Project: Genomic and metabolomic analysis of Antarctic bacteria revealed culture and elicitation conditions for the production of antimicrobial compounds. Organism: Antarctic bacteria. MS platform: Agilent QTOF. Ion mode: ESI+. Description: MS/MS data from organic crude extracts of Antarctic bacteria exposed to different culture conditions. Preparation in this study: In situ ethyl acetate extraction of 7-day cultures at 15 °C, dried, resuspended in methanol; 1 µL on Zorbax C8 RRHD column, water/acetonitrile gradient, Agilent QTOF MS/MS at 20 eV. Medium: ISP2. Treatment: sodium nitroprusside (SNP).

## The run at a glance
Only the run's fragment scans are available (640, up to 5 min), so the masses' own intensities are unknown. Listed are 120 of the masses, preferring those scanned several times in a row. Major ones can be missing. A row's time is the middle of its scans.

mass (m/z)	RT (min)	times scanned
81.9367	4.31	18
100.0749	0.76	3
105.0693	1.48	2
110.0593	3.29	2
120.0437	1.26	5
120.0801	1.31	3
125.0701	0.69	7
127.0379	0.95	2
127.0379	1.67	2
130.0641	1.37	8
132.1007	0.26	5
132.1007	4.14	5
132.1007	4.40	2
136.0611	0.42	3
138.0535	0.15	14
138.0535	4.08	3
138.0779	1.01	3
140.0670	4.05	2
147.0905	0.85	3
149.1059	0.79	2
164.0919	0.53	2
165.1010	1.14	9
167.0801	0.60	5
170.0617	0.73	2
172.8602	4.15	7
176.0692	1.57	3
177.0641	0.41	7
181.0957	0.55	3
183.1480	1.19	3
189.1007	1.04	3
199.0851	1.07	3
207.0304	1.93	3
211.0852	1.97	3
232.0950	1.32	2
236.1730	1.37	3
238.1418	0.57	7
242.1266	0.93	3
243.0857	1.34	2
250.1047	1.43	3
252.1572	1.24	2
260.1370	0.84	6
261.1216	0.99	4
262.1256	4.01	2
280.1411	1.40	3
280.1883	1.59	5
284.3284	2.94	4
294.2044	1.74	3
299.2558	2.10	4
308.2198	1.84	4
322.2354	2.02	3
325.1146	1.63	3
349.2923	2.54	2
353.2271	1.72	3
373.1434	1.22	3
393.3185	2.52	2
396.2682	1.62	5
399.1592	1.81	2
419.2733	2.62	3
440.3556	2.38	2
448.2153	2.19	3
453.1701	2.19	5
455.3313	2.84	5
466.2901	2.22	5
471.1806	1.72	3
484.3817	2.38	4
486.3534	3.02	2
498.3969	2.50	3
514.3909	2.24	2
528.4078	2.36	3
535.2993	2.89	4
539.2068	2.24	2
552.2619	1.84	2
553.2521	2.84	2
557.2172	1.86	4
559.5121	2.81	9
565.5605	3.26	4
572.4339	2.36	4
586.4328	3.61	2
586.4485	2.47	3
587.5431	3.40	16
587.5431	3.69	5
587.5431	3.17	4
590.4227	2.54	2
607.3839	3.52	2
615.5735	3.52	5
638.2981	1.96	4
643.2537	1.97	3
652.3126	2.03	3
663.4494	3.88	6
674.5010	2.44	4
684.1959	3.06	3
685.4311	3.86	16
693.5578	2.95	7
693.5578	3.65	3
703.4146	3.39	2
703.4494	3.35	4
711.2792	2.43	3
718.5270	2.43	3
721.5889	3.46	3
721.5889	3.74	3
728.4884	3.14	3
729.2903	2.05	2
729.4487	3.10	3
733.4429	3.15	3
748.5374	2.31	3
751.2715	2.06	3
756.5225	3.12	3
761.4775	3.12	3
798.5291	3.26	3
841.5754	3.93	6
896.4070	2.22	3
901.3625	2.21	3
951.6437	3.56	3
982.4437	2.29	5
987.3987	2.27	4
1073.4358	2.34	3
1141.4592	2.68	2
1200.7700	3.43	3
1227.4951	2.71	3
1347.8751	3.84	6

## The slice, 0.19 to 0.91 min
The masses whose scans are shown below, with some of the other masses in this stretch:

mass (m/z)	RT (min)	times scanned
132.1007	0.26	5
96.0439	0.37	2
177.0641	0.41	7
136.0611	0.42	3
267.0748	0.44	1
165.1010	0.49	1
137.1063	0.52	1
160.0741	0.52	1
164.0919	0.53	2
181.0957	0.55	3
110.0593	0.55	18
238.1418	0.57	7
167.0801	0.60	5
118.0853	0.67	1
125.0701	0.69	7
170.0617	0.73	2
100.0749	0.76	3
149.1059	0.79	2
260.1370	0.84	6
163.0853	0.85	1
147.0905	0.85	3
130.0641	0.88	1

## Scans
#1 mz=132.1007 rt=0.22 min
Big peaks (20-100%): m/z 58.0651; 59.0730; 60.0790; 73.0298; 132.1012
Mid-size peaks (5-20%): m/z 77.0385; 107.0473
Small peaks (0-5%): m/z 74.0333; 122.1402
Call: Likely formula C6H13NO2 ([M+H]+, ion C6H14NO2+). Confidence 0.90.
Ranked candidates for C6H13NO2 [M+H]+:
56% Beta-alanine betaine, C[N+](C)(C)CCC(=O)[O-]
44% none of these
Fragment ions:
58.0651 C3H8N+ loss of C3H6O2
73.0298 C3H5O2+ loss of C3H9N
132.1012 C6H14NO2+ precursor

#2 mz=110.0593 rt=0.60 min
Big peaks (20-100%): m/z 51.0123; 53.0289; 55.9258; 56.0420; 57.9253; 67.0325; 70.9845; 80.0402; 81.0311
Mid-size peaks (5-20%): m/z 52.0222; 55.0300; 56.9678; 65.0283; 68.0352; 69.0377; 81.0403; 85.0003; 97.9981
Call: Ion formula probably C6H8NO+. A better scan would help confirm this. Some main peaks are unassigned, so the spectrum may be mixed.

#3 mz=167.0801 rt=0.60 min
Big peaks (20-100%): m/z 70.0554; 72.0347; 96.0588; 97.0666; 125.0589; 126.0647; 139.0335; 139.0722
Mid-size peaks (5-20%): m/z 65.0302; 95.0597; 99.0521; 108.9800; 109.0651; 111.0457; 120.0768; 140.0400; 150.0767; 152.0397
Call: Ion formula probably C8H11N2O2+. A better scan would help confirm this. Some main peaks are unassigned, so the spectrum may be mixed.

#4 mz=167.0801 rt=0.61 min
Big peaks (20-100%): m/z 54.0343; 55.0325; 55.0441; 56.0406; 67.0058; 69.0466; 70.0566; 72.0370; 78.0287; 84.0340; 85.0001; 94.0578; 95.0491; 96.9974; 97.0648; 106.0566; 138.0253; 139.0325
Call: Ion formula probably C8H11N2O2+. A better scan would help confirm this. Some main peaks are unassigned, so the spectrum may be mixed.

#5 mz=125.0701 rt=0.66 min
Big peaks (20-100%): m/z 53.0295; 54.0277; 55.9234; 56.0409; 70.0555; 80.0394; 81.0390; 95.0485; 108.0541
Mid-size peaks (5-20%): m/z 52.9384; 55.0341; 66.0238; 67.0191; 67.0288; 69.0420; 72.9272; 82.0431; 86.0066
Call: Ion formula C6H9N2O+; adduct and structure open. A better scan would help confirm this. Some main peaks are unassigned, so the spectrum may be mixed.

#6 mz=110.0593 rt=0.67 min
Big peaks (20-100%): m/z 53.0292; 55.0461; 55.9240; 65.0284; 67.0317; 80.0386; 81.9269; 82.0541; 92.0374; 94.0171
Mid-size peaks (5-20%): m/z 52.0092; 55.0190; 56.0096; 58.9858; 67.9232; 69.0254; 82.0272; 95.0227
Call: Ion formula C6H8NO+; adduct and structure open. A better scan would help confirm this. Some main peaks are unassigned, so the spectrum may be mixed.

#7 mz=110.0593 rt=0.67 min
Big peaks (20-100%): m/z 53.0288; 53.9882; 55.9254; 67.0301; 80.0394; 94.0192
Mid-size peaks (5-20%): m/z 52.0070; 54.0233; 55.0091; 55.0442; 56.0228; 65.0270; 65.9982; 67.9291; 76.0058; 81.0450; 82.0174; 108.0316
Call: Ion formula probably C6H8NO+. Some main peaks are unassigned, so the spectrum may be mixed.

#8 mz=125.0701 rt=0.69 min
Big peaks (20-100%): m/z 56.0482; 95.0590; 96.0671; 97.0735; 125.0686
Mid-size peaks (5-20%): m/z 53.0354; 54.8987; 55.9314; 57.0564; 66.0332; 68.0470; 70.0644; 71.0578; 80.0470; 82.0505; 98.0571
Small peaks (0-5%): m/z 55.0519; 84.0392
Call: Mass differences fit CH2O to 95.0590. By mass alone: 70.0644 C4H8N+, 56.0482 C3H6N+. Formula: undetermined. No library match.

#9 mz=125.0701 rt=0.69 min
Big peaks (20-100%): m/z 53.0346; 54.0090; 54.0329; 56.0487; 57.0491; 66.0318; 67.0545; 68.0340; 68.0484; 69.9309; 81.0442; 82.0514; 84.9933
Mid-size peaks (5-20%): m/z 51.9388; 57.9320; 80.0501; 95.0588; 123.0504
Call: Likely formula C6H8N2O ([M+H]+, ion C6H9N2O+). Some main peaks are unassigned, so the spectrum may be mixed.

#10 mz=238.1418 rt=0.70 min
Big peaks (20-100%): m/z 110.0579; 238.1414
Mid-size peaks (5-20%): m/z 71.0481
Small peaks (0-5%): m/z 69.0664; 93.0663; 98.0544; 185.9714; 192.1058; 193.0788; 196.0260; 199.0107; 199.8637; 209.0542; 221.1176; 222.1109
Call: Ion formula probably C13H20NO3+. A better scan would help confirm this.

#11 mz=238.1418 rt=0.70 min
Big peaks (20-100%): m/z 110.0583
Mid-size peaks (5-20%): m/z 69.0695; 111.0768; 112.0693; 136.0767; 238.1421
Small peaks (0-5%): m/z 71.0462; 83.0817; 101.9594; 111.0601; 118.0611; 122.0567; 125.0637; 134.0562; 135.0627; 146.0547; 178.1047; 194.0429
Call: Ion formula probably C13H20NO3+. A better scan would help confirm this. Confidence 0.69.
Ranked candidates for C13H19NO3 [M+H]+:
13% N-[4-(5-hydroxypentoxy)phenyl]acetamide, CC(=O)Nc1ccc(OCCCCCO)cc1
4% N-[3-(5-hydroxypentoxy)phenyl]acetamide, CC(=O)Nc1cccc(OCCCCCO)c1
83% none of these
Fragment ions:
69.0695 C5H9+
110.0583 C6H8NO+
136.0767 C8H10NO+
238.1421 C13H20NO3+ precursor

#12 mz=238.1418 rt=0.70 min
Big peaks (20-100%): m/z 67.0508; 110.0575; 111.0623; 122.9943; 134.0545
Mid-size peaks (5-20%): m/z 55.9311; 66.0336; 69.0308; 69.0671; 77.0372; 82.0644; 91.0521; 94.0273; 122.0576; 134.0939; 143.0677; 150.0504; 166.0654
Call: Likely formula C13H19NO3 ([M+H]+, ion C13H20NO3+). Some main peaks are unassigned, so the spectrum may be mixed.

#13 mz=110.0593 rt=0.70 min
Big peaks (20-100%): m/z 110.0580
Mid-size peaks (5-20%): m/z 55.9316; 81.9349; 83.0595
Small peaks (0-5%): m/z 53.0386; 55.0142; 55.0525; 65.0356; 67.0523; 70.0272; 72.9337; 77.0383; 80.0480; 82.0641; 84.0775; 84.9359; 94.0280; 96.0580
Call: Mass differences fit CO to 82.0641, CH2O to 80.0480. By mass alone: 70.0272 C3H4NO+, 55.0525 C4H7+, 53.0386 C4H5+. Formula: undetermined. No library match.

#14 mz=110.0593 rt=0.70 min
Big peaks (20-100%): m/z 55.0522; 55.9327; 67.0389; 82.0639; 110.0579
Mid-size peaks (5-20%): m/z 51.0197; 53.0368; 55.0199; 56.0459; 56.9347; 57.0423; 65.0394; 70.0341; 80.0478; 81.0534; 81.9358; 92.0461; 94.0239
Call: Mass differences fit CO to 82.0639, CH2O to 80.0478. By mass alone: 65.0394 C5H5+. Formula: undetermined. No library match.

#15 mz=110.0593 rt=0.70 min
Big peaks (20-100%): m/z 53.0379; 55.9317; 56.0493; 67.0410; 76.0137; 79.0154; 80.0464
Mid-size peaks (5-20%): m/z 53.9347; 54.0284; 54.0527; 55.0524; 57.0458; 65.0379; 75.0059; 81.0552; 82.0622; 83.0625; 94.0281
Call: Likely formula C6H7NO ([M+H]+, ion C6H8NO+). Confidence 0.83.
Ranked candidates for C6H7NO [M+H]+:
7% 6-Methyl-3-hydroxypyridine, Cc1ccc(O)cn1
7% 1-Methyl-2-pyridone, Cn1ccccc1=O
86% none of these
Fragment ions:
53.0379 C4H5+ loss of C2H3NO
55.0524 C4H7+ loss of C2HNO
56.0493 C3H6N+ loss of C3H2O
65.0379 C5H5+ loss of CH3NO
94.0281 C5H4NO+ loss of CH4

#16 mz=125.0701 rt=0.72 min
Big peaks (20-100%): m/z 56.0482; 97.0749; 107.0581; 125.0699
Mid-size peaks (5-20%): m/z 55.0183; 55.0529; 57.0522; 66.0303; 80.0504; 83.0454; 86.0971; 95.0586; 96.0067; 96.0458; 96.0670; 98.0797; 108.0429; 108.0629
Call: Likely formula C6H8N2O ([M+H]+, ion C6H9N2O+). A better scan would help confirm this. Confidence 0.91.
Ranked candidates for C6H8N2O [M+H]+:
22% 3,5-dimethyl-1H-pyridazin-6-one, Cc1cc(C)c(=O)[nH]n1
5% 2,6-dimethyl-2H-pyrazin-5-one, CC1=NC(C)C=NC1=O
3% 2-hydroxy-3,6-dimethylpyrazine, Cc1cnc(C)c(=O)[nH]1
70% none of these
Fragment ions:
55.0183 C3H3O+ loss of C3H6N2
55.0529 C4H7+ loss of C2H2N2O
56.0482 C3H6N+ loss of C3H3NO
80.0504 C5H6N+ loss of CH3NO
95.0586 C5H7N2+ loss of CH2O
97.0749 C5H9N2+ loss of CO
108.0429 C6H6NO+ loss of NH3
125.0699 C6H9N2O+ precursor

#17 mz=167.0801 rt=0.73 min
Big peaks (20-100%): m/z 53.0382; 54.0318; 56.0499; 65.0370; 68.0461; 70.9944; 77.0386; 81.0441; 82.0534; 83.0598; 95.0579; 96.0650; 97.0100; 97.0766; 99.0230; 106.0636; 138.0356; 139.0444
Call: Ion formula probably C8H11N2O2+. Some main peaks are unassigned, so the spectrum may be mixed.

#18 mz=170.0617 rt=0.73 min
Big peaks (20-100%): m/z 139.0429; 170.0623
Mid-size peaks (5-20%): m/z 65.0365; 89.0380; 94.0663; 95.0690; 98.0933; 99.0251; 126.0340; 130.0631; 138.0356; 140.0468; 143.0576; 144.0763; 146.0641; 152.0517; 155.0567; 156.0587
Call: Ion formula probably C8H12NOS+. Confidence 0.60.
Fragment ions:
89.0380 C7H5+
94.0663 C6H8N+ loss of C2H4OS
99.0251 C5H7S+ loss of C3H5NO
138.0356 C7H8NS+ loss of CH4O
152.0517 C8H10NS+ loss of H2O
170.0623 C8H12NOS+ precursor

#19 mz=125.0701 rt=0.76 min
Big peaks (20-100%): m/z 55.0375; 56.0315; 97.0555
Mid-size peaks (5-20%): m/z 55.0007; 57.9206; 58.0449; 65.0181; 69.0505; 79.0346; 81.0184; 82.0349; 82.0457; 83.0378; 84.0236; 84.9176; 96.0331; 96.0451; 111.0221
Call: Ion formula C6H9N2O+; adduct and structure open. A better scan would help confirm this. Some main peaks are unassigned, so the spectrum may be mixed.

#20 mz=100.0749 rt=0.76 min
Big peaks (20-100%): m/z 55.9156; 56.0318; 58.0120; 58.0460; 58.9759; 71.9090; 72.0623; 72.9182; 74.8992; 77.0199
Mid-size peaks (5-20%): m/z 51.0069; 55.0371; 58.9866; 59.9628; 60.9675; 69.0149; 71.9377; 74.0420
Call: Ion formula C5H10NO+; adduct and structure open. A better scan would help confirm this. Some main peaks are unassigned, so the spectrum may be mixed.

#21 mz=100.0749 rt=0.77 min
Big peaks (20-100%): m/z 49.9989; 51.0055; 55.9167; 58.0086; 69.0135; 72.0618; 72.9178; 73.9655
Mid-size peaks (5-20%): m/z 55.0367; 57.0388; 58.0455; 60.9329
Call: Ion formula C5H10NO+; adduct and structure open. A better scan would help confirm this. Some main peaks are unassigned, so the spectrum may be mixed.

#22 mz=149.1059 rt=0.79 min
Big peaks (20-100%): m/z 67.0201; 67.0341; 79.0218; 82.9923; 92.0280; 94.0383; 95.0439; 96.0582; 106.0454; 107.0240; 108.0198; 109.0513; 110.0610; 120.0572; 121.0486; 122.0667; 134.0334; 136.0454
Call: Ion formula probably C9H13N2+. A better scan would help confirm this.

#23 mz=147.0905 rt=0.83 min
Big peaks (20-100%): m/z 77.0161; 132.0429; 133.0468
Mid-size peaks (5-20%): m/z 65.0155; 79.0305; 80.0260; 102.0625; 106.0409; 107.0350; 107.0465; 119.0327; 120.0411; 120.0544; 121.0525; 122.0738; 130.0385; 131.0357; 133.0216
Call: Ion formula probably C9H11N2+. A better scan would help confirm this.

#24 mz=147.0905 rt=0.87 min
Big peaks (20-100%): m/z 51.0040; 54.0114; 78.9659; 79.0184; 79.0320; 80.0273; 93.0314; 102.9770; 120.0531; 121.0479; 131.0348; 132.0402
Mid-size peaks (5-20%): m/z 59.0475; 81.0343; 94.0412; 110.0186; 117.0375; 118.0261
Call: Ion formula probably C9H11N2+. A better scan would help confirm this.

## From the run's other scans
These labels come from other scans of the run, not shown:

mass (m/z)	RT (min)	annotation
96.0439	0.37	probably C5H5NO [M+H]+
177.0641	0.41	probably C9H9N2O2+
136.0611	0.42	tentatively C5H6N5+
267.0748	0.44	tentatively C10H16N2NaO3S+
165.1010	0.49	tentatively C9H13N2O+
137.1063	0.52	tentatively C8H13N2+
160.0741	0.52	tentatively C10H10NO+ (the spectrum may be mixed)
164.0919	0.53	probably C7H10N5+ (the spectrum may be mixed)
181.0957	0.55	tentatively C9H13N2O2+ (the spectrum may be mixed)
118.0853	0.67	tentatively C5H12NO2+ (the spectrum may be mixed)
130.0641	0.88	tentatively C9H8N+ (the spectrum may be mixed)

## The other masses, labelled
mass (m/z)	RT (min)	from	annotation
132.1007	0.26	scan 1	probably C6H13NO2 [M+H]+
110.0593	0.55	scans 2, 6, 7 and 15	probably C6H7NO [M+H]+
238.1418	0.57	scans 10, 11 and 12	probably C13H19NO3 [M+H]+ (the spectrum may be mixed)
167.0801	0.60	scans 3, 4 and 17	tentatively C8H11N2O2+ (the spectrum may be mixed)
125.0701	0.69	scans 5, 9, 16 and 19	probably C6H8N2O [M+H]+ (the spectrum may be mixed)
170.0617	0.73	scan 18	tentatively C8H12NOS+
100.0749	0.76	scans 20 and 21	probably C5H10NO+ (the spectrum may be mixed)
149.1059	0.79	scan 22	tentatively C9H13N2+
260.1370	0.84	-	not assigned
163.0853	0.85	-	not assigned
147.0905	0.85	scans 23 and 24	tentatively C9H11N2+